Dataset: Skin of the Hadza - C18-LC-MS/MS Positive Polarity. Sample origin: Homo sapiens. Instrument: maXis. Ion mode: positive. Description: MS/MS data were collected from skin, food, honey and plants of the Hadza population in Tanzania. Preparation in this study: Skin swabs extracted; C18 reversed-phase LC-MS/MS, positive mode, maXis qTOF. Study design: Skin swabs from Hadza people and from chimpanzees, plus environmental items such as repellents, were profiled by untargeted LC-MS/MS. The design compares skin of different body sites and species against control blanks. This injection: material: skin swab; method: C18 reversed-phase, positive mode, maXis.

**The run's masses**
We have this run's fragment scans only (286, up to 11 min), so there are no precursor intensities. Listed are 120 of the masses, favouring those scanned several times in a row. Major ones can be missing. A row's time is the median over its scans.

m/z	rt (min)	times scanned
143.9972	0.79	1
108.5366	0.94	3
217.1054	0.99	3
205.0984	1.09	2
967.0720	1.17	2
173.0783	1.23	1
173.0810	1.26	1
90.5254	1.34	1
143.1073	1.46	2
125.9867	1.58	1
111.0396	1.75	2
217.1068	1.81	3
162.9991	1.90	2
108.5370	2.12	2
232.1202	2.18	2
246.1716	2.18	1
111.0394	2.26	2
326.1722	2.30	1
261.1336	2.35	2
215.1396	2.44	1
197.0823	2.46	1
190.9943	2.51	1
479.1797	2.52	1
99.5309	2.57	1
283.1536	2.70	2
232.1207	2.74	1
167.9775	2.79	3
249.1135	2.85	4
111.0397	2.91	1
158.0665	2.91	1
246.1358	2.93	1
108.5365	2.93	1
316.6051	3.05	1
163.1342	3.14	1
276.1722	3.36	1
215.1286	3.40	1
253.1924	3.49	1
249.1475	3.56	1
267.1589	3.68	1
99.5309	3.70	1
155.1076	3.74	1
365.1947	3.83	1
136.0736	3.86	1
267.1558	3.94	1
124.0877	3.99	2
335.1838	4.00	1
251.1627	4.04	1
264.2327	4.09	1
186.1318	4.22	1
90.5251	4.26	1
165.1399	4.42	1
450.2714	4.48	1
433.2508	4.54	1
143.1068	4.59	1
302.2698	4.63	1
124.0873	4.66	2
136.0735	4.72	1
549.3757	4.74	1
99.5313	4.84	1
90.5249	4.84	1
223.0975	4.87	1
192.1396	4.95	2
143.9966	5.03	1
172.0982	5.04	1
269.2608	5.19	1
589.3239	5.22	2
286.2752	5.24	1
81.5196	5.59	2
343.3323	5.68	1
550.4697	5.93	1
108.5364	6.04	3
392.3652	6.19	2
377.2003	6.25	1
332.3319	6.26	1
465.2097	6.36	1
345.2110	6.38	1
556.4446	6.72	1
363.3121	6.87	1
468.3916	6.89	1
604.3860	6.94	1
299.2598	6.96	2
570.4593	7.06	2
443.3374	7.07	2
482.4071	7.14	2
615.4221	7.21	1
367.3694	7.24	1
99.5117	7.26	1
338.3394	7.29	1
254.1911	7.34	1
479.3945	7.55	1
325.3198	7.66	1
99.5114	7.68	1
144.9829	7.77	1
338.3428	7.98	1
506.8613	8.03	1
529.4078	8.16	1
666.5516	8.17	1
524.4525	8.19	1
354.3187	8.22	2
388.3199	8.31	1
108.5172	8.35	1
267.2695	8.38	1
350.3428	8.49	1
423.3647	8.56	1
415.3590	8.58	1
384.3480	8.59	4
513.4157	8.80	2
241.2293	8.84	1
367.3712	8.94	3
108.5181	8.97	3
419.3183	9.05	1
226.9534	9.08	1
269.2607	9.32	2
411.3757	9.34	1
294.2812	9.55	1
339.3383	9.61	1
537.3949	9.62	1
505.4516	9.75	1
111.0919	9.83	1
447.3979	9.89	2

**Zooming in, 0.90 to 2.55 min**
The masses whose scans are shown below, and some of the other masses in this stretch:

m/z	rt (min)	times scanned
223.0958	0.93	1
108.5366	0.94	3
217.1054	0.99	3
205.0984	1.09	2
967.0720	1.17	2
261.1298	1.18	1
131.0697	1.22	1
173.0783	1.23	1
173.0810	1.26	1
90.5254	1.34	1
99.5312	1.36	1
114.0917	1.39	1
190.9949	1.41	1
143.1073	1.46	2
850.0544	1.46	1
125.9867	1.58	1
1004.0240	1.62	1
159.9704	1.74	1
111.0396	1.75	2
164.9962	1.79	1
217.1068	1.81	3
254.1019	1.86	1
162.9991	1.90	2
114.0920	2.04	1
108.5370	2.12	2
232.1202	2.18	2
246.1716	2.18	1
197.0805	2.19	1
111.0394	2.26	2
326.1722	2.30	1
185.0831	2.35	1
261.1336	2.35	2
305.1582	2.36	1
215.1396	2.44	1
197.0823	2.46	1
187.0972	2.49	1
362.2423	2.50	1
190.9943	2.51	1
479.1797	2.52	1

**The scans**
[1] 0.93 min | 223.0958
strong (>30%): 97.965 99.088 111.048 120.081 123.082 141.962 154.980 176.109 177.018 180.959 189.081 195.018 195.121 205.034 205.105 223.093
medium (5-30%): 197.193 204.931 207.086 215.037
Low-mass fragments fit 123.082 C8H11O+, 120.081 C8H10N+. Often a marker: 120.081 (phenylalanine immonium); isomers are possible.

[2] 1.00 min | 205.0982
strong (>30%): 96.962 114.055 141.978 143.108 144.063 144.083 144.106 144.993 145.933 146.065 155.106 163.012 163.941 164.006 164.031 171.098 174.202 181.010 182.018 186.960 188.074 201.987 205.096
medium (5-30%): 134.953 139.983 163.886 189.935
Ion formula probably C11H13N2O2+. Much of the strong signal is not assigned to this ion.

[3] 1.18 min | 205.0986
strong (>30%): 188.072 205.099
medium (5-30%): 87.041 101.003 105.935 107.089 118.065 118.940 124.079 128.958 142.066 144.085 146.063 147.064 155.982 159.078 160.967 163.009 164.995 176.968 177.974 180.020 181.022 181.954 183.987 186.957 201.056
Ion C11H13N2O2+, likely [M+H]+ of C11H12N2O2; structure open. Much of the strong signal is not assigned to this ion.

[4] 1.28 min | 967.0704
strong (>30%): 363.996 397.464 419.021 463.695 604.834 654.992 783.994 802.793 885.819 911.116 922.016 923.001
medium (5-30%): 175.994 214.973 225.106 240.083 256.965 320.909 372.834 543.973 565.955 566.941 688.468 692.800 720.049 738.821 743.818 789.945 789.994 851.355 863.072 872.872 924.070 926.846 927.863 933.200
Neutral losses: HNCO to 924.070, C2H7N to 922.016.

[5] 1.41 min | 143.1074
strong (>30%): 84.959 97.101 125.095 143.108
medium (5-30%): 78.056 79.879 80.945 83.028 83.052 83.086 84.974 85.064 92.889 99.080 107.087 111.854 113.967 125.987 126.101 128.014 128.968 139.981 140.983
Composition C8H15O2+; not identified further.

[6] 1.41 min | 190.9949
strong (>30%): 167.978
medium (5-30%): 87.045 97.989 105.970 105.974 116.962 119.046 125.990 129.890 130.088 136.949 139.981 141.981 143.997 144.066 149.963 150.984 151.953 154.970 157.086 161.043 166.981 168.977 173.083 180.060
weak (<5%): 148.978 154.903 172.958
No confident match or formula.

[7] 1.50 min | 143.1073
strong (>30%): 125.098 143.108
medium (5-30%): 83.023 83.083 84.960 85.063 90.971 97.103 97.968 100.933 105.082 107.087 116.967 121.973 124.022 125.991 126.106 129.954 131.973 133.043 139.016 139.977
Composition C8H15O2+; not identified further.

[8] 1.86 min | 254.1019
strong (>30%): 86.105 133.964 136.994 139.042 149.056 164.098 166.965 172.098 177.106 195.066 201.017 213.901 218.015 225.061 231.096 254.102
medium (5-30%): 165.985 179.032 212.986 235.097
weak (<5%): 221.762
Ion formula probably C10H17NNaO5+. This ion alone may not settle the call. Much of the strong signal is not assigned to this ion.

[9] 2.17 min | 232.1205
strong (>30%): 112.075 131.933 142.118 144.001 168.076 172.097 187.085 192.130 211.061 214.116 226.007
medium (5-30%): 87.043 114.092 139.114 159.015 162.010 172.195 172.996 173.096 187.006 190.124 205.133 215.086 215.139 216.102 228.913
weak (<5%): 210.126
Ion formula probably C10H18NO5+. A better scan would help confirm this. Much of the strong signal is not assigned to this ion.

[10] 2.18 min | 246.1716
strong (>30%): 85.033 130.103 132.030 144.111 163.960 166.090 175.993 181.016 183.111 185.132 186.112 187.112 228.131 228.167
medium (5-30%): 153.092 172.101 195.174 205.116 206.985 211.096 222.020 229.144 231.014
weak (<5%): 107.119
Ion formula probably C12H24NO4+. The call may need more than this one scan. Much of the strong signal is not assigned to this ion.

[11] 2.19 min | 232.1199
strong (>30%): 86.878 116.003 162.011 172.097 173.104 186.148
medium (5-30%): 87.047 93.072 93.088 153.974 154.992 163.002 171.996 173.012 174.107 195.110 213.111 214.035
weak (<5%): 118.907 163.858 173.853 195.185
Ion formula probably C10H18NO5+. A better scan would help confirm this. Much of the strong signal is not assigned to this ion.

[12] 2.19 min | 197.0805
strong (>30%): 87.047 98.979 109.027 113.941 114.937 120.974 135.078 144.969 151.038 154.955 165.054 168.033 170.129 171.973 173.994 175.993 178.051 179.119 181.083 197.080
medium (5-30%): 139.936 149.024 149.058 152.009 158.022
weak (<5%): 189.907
Ion formula probably C10H13O4+. A better scan would help confirm this. Much of the strong signal is not assigned to this ion.

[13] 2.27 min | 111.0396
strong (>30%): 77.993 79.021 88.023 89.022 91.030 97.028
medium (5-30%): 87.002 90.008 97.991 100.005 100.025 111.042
No annotation.

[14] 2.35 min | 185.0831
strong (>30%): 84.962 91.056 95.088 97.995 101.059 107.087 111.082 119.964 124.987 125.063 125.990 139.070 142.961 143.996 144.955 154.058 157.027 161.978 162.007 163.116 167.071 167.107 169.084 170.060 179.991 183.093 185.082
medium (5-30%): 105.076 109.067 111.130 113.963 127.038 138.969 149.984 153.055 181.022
Ion formula probably C9H13O4+. A better scan would help confirm this. Much of the strong signal is not assigned to this ion.

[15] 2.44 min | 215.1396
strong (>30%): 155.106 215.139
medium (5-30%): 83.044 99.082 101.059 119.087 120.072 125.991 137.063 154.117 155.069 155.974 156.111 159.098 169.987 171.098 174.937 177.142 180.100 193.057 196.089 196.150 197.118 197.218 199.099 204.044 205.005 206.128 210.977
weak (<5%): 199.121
Ion formula probably C10H19N2O3+. The call may need more than this one scan.

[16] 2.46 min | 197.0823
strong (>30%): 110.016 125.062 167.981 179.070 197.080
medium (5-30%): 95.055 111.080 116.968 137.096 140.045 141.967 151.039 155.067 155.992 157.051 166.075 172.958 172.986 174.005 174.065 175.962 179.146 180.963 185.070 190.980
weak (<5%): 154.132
Ion C10H13O4+, likely [M+H]+ of C10H12O4; structure open. Much of the strong signal is not assigned to this ion.

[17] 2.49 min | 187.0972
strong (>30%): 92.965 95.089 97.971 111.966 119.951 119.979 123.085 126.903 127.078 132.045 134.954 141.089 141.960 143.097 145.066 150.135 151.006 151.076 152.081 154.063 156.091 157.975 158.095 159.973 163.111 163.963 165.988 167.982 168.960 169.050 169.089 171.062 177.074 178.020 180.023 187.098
Ion formula probably C9H15O4+. Much of the strong signal is not assigned to this ion.

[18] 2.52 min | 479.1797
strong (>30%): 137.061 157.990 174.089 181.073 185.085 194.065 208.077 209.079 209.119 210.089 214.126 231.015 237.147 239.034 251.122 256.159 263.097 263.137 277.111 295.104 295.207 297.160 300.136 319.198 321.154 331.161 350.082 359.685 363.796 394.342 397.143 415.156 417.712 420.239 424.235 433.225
Ion formula probably C20H31O13+. The call may need more than this one scan. Much of the strong signal is not assigned to this ion.

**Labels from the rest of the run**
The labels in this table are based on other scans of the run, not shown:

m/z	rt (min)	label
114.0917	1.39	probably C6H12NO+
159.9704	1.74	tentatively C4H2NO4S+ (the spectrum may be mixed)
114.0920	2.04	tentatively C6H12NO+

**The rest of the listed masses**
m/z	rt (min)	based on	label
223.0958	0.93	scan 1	unlabelled
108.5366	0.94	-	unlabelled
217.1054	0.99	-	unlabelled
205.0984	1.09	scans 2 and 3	probably C11H12N2O2 [M+H]+ (the spectrum may be mixed)
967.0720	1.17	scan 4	unlabelled
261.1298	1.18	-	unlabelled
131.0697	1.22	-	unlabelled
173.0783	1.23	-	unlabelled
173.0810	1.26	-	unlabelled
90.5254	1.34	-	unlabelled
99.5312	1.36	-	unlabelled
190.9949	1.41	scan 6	unlabelled
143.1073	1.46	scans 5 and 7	probably C8H15O2+
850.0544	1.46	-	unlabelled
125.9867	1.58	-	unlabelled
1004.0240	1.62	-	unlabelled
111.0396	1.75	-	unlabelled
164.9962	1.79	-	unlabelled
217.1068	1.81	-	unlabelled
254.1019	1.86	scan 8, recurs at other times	tentatively C10H17NNaO5+ (the spectrum may be mixed) (perhaps background, or a peak's tail)
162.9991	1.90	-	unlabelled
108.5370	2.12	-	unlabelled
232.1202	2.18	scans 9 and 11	tentatively C10H18NO5+ (the spectrum may be mixed)
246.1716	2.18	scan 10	tentatively C12H24NO4+ (the spectrum may be mixed)
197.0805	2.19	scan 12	tentatively C10H13O4+ (the spectrum may be mixed)
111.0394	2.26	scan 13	unlabelled
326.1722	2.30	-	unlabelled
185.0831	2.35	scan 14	tentatively C9H13O4+ (the spectrum may be mixed)
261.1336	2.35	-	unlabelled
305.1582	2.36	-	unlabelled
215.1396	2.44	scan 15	tentatively C10H19N2O3+
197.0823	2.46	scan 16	probably C10H12O4 [M+H]+ (the spectrum may be mixed)
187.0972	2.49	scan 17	tentatively C9H15O4+ (the spectrum may be mixed)
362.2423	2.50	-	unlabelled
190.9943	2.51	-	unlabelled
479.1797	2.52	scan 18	tentatively C20H31O13+ (the spectrum may be mixed)